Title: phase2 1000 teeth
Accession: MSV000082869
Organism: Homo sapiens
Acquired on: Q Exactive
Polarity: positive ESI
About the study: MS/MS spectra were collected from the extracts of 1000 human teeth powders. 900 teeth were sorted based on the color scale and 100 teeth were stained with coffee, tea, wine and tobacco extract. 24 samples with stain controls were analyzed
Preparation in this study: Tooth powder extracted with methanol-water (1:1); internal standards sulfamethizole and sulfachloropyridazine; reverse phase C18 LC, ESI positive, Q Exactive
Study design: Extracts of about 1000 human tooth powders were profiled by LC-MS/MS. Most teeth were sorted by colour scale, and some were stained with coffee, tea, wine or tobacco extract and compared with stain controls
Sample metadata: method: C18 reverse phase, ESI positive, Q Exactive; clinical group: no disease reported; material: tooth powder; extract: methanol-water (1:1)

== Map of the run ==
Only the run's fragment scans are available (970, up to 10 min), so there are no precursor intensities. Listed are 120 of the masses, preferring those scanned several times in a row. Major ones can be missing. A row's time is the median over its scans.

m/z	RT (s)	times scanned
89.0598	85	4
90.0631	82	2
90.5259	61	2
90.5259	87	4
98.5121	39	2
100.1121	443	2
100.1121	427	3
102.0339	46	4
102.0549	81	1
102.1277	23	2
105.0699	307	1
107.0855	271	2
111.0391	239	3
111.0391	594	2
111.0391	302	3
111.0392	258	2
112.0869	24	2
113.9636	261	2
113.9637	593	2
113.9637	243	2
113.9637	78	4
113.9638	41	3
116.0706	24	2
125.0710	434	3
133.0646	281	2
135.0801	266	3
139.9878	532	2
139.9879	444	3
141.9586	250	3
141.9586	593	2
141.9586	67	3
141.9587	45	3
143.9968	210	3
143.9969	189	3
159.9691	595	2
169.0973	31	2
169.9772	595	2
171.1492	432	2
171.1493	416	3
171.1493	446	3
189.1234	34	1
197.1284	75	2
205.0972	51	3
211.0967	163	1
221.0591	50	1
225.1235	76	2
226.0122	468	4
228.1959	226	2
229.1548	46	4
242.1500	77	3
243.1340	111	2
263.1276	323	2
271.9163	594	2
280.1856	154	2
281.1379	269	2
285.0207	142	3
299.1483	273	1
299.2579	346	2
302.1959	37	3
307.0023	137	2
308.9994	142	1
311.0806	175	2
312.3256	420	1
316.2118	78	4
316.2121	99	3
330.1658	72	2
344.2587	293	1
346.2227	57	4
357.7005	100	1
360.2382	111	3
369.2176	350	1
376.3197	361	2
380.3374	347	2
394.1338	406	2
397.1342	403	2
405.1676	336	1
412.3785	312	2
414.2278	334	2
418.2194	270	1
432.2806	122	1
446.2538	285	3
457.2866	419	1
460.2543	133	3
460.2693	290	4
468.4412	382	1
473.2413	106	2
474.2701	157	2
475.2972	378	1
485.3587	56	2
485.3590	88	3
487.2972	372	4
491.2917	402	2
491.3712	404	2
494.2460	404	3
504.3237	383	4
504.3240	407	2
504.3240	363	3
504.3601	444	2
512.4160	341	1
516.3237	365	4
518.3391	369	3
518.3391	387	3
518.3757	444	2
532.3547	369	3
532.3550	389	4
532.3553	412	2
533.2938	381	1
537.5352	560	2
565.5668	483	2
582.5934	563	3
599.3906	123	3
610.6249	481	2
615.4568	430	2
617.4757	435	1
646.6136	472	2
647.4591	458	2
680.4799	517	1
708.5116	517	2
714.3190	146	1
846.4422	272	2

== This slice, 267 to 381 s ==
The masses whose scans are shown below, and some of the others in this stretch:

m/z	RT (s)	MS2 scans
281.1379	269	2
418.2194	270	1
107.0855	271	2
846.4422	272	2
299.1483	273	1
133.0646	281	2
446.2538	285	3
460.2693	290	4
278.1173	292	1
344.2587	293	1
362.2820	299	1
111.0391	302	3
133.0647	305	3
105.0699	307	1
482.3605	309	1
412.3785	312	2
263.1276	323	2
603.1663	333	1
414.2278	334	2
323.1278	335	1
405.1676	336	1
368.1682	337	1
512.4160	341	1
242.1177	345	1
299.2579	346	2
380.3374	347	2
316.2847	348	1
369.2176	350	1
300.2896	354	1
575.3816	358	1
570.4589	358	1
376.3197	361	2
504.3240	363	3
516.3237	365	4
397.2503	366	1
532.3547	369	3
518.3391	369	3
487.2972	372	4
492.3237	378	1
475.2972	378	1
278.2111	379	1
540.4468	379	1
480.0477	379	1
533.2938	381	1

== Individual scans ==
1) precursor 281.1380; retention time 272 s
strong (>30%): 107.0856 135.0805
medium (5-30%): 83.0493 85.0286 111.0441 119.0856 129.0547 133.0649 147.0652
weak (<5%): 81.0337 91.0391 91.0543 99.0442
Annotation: The ion is C15H21O5+.
Fragment ions:
81.0337 C5H5O+
83.0493 C5H7O+
85.0286 C4H5O2+
91.0391 C3H7O3+
107.0856 C8H11+
111.0441 C6H7O2+
119.0856 C9H11+
129.0547 C6H9O3+
133.0649 C9H9O+
135.0805 C9H11O+
147.0652 C6H11O4+

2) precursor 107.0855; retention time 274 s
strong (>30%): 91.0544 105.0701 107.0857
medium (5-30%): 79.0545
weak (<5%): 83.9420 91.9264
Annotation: The ion is C8H11+.
Structure candidates for C8H12O [M+H-H2O]+, most likely first:
0.07 2,5-dimethylcyclohexa-2,4-dien-1-ol, CC1=CC=C(C)C(O)C1
0.06 1,5-dimethylcyclohexa-2,4-dien-1-ol, CC1=CC=CC(C)(O)C1
0.05 1,4-dimethylcyclohexa-2,4-dien-1-ol, CC1=CCC(C)(O)C=C1
0.82 other
Fragment ions:
79.0545 C6H7+ (loss of C2H4)
91.0544 C7H7+ (loss of CH4)
107.0857 C8H11+ (precursor)

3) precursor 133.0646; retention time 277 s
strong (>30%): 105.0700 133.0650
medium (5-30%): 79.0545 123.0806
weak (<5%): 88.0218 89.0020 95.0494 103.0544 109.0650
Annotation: The ion is C9H9O+. Class: Benzene and substituted derivatives.
Fragment ions:
79.0545 C6H7+ (loss of C3H2O)
103.0544 C8H7+ (loss of CH2O)
105.0700 C8H9+ (loss of CO)
133.0650 C9H9O+ (precursor)

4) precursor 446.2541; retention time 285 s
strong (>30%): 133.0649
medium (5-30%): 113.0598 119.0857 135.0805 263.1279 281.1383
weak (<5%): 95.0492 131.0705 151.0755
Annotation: Ion C25H36NO6+, likely [M+NH4]+ of C25H32O6; structure open.
Structure candidates for C25H32O6 [M+NH4]+, most likely first:
0.18 Cc1ccc(C2OC3COC(c4ccc(C(C)C)cc4)OC3C(C(O)CO)O2)cc1C
0.10 Cc1ccc(C2OCC3OC(c4ccc(C(C)C)cc4)OC(C(O)CO)C3O2)cc1C
0.05 Cc1ccc(C2OC(C(O)CO)C3OC(c4ccc(C)c(C)c4)OC(C)C3O2)cc1C
0.67 other
Fragment ions:
113.0598 C6H9O2+
119.0857 C9H11+
133.0649 C9H9O+
135.0805 C9H11O+
263.1279 C15H19O4+
281.1383 C15H21O5+

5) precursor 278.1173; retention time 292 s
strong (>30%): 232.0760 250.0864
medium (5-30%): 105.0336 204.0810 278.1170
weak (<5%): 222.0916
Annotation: Neutral formula C18H15NO2 ([M+H]+); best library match Ethyl 2-cyano-3,3-diphenylacrylate, SMILES CCOC(=O)C(C#N)=C(c1ccccc1)c1ccccc1.
Fragment ions:
105.0336 C7H5O+
204.0810 C15H10N+ (loss of C3H6O2)
222.0916 C15H12NO+ (loss of C3H4O)
232.0760 C16H10NO+ (loss of C2H6O)
250.0864 C16H12NO2+ (loss of C2H4)
278.1170 C18H16NO2+ (precursor)

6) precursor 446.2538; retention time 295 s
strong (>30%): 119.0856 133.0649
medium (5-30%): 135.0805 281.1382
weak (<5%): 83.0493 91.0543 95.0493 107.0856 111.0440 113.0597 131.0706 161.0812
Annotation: Ion C25H36NO6+, likely [M+NH4]+ of C25H32O6; structure open.
Structure candidates for C25H32O6 [M+NH4]+, most likely first:
0.19 Cc1ccc(C2OC3COC(c4ccc(C(C)C)cc4)OC3C(C(O)CO)O2)cc1C
0.10 Cc1ccc(C2OCC3OC(c4ccc(C(C)C)cc4)OC(C(O)CO)C3O2)cc1C
0.05 Cc1ccc(C2OC(C(O)CO)C3OC(c4ccc(C)c(C)c4)OC(C)C3O2)cc1C
0.66 other
Fragment ions:
107.0856 C8H11+
119.0856 C9H11+
133.0649 C9H9O+
135.0805 C9H11O+
281.1382 C15H21O5+

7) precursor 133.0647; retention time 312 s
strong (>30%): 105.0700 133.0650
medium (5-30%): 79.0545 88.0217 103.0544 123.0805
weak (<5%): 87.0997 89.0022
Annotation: The ion is C9H9O+. Class: Benzene and substituted derivatives.
Fragment ions:
79.0545 C6H7+ (loss of C3H2O)
103.0544 C8H7+ (loss of CH2O)
105.0700 C8H9+ (loss of CO)
133.0650 C9H9O+ (precursor)

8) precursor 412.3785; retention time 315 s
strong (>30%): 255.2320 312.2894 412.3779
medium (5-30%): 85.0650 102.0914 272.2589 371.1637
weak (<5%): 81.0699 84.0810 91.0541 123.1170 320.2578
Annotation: Ion C25H50NO3+, likely [M+H]+ of C25H49NO3; structure open. Class: Fatty Acyls.
Structure candidates for C25H49NO3 [M+H]+, most likely first:
0.18 CCCCCCCCCCCCCC(=O)OCCN1C(C)(C)CC(O)CC1(C)C (in silico)
0.82 other
Fragment ions:
84.0810 C5H10N+
85.0650 C5H9O+
91.0541 C7H7+
102.0914 C5H12NO+
123.1170 C9H15+
255.2320 C16H31O2+
272.2589 C16H34NO2+
312.2894 C19H38NO2+
412.3779 C25H50NO3+ (precursor)

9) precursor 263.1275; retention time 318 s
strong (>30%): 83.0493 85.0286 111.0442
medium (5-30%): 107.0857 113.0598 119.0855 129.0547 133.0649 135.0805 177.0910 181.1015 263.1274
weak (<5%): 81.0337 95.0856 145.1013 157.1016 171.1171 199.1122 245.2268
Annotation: The ion is C15H19O4+.
Fragment ions:
81.0337 C5H5O+
83.0493 C5H7O+
85.0286 C4H5O2+
95.0856 C7H11+
107.0857 C8H11+
111.0442 C6H7O2+
113.0598 C6H9O2+
119.0855 C9H11+
129.0547 C6H9O3+
133.0649 C9H9O+
135.0805 C9H11O+
157.1016 C12H13+
171.1171 C13H15+ (loss of C2H4O4)
177.0910 C11H13O2+ (loss of C4H6O2)
181.1015 C14H13+
199.1122 C14H15O+ (loss of CH2O2 + H2O)
263.1274 C15H19O4+ (precursor)

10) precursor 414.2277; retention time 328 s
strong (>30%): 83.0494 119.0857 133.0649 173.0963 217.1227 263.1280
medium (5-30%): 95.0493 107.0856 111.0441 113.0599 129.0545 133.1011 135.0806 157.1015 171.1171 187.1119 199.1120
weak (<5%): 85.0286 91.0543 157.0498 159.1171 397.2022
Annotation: The ion is C24H32NO5+.
Fragment ions:
83.0494 C5H7O+
95.0493 C6H7O+
107.0856 C8H11+
111.0441 C6H7O2+
113.0599 C6H9O2+
119.0857 C9H11+
129.0545 C6H9O3+
133.0649 C9H9O+
133.1011 C10H13+
135.0806 C9H11O+
157.1015 C12H13+
159.1171 C12H15+
171.1171 C13H15+
173.0963 C12H13O+
187.1119 C13H15O+
199.1120 C14H15O+
217.1227 C14H17O2+
263.1280 C15H19O4+

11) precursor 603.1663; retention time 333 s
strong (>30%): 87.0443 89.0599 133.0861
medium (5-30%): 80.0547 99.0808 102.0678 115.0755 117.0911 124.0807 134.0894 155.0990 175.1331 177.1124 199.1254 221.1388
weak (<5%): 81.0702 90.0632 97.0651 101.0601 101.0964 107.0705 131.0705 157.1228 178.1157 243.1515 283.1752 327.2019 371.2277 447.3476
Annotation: By mass alone: 133.0861 C6H13O3+, 117.0911 C6H13O2+, 115.0755 C6H11O2+, 99.0808 C6H11O+, 89.0599 C4H9O2+, 87.0443 C4H7O2+. Often a marker: 133.0861 (polyethylene glycol unit), 89.0599 (polyethylene glycol unit); isomers are possible.

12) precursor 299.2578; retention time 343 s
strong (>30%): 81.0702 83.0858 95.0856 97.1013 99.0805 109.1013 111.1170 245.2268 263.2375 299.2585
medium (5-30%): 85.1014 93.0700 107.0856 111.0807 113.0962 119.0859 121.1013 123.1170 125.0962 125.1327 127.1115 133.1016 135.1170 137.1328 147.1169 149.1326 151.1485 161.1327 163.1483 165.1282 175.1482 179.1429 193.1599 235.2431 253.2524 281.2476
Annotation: The ion is C18H35O3+.
Fragment ions:
81.0702 C6H9+
83.0858 C6H11+
85.1014 C6H13+
93.0700 C7H9+
95.0856 C7H11+
97.1013 C7H13+
99.0805 C6H11O+
107.0856 C8H11+
109.1013 C8H13+
111.0807 C7H11O+
111.1170 C8H15+
113.0962 C7H13O+
119.0859 C9H11+
121.1013 C9H13+
123.1170 C9H15+
125.0962 C8H13O+
125.1327 C9H17+
127.1115 C8H15O+
133.1016 C10H13+
135.1170 C10H15+
137.1328 C10H17+
147.1169 C11H15+
149.1326 C11H17+
151.1485 C11H19+
161.1327 C12H17+
163.1483 C12H19+
235.2431 C17H31+ (loss of CH2O2 + H2O)
245.2268 C18H29+ (loss of 3 H2O)
253.2524 C17H33O+ (loss of CH2O2)
263.2375 C18H31O+ (loss of 2 H2O)
281.2476 C18H33O2+ (loss of H2O)
299.2585 C18H35O3+ (precursor)

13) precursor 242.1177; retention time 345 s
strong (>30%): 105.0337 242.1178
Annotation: The ion is C15H16NO2+.
Fragment ions:
105.0337 C7H5O+
242.1178 C15H16NO2+ (precursor)

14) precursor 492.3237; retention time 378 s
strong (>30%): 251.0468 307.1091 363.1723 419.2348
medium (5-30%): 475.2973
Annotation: Tentatively bis(2,4-ditert-butylphenyl) hydrogen phosphate, CC(C)(C)c1ccc(OP(=O)(O)Oc2ccc(C(C)(C)C)cc2C(C)(C)C)c(C(C)(C)C)c1 (C28H43O4P, [M+NH4]+). Class: Organic phosphoric acids and derivatives.
Structure candidates for C28H43O4P [M+NH4]+, most likely first:
0.64 bis(2,4-ditert-butylphenyl) hydrogen phosphate, CC(C)(C)c1ccc(OP(=O)(O)Oc2ccc(C(C)(C)C)cc2C(C)(C)C)c(C(C)(C)C)c1
0.04 bis(2,6-ditert-butylphenyl) hydrogen phosphate, CC(C)(C)c1cccc(C(C)(C)C)c1OP(=O)(O)Oc1c(C(C)(C)C)cccc1C(C)(C)C
0.03 bis(3,5-ditert-butylphenyl) hydrogen phosphate, CC(C)(C)c1cc(OP(=O)(O)Oc2cc(C(C)(C)C)cc(C(C)(C)C)c2)cc(C(C)(C)C)c1
0.29 other
Fragment ions:
251.0468 C12H12O4P+
307.1091 C16H20O4P+
363.1723 C20H28O4P+
419.2348 C24H36O4P+ (loss of C4H11N)
475.2973 C28H44O4P+ (loss of NH3)

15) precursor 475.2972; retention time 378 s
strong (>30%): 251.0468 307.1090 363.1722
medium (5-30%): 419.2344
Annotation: Appears at about the same time as scan 14, and together they fit one molecule, C28H43O4P, as [M+NH4]+ there and [M+H]+ here. Tentatively bis(2,4-ditert-butylphenyl) hydrogen phosphate, CC(C)(C)c1ccc(OP(=O)(O)Oc2ccc(C(C)(C)C)cc2C(C)(C)C)c(C(C)(C)C)c1 (C28H43O4P, [M+H]+). Class: Organic phosphoric acids and derivatives.
Structure candidates for C28H43O4P [M+H]+, most likely first:
0.51 bis(2,4-ditert-butylphenyl) hydrogen phosphate, CC(C)(C)c1ccc(OP(=O)(O)Oc2ccc(C(C)(C)C)cc2C(C)(C)C)c(C(C)(C)C)c1
0.49 other
Fragment ions:
251.0468 C12H12O4P+
307.1090 C16H20O4P+
363.1722 C20H28O4P+
419.2344 C24H36O4P+ (loss of C4H8)

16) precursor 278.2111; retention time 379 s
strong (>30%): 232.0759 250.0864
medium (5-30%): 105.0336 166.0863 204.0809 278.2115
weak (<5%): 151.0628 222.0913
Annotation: The ion is C17H28NO2+. A better scan would help confirm this. Much of the strong signal is not assigned to this ion.

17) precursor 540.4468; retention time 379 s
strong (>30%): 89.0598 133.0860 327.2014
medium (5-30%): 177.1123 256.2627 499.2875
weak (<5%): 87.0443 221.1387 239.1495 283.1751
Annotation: [M+NH4]+ of C28H58O8; a weak lead is CCCCCCCCCCCCCCOCCOCCOCCOCCOCCOCCOCCO or something close to it. Class: Organooxygen compounds.
Fragment ions:
239.1495 C10H23O6+
256.2627 C16H34NO+
327.2014 C14H31O8+

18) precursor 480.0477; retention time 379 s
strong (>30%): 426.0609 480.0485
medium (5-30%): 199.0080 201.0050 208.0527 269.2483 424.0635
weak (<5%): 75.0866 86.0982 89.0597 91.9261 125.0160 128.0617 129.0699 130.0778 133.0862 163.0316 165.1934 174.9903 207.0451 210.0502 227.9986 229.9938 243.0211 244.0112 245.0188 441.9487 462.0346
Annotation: Likely metal adduct ion.

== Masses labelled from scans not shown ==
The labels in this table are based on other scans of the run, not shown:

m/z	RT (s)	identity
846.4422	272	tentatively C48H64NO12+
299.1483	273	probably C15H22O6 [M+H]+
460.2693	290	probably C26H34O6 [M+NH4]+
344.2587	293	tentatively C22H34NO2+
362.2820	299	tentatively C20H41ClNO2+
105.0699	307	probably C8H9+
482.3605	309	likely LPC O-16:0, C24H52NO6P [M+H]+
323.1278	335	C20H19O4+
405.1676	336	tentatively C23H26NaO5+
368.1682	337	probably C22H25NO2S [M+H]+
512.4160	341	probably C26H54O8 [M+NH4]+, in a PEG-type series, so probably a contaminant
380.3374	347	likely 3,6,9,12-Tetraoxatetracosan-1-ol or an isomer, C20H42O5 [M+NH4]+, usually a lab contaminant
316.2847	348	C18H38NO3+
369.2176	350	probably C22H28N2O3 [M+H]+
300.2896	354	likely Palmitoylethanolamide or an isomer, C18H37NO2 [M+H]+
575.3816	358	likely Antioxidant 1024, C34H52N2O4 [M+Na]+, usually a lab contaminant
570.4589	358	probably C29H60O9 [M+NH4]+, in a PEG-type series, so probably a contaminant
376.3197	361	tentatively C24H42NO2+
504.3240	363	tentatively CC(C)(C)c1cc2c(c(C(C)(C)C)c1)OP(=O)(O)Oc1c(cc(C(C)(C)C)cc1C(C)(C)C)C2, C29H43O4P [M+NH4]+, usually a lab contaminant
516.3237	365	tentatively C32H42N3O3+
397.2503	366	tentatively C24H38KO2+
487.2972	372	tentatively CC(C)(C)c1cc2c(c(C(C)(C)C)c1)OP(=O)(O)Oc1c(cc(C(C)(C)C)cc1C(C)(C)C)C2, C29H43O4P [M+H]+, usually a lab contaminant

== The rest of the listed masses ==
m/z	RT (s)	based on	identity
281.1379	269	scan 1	C15H21O5+
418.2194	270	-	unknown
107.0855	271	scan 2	C8H11+
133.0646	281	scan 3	C9H9O+
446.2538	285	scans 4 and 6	probably C25H32O6 [M+NH4]+
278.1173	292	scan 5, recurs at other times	putatively Ethyl 2-cyano-3,3-diphenylacrylate, C18H15NO2 [M+H]+ (perhaps background, or a peak's tail)
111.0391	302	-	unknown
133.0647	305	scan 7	C9H9O+
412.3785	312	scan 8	probably C25H49NO3 [M+H]+
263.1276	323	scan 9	C15H19O4+
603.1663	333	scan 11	unknown
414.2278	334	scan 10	C24H32NO5+
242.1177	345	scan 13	C15H16NO2+
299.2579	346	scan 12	C18H35O3+
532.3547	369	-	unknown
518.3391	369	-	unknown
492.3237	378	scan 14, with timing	probably [M+NH4]+ of the molecule that gives 475.2972 (C28H43O4P), usually a lab contaminant
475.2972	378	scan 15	tentatively bis(2,4-ditert-butylphenyl) hydrogen phosphate, C28H43O4P [M+H]+, usually a lab contaminant
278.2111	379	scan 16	probably C17H28NO2+ (the spectrum may be mixed)
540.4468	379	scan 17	tentatively CCCCCCCCCCCCCCOCCOCCOCCOCCOCCOCCOCCO or an isomer, C28H58O8 [M+NH4]+, usually a lab contaminant
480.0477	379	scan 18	probably a metal adduct ion
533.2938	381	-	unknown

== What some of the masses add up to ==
- At 378 s, 2 masses probably come from one molecule, tentatively bis(2,4-ditert-butylphenyl) hydrogen phosphate (C28H43O4P), usually a lab contaminant: 475.2972 [M+H]+ and 492.3237 [M+NH4]+.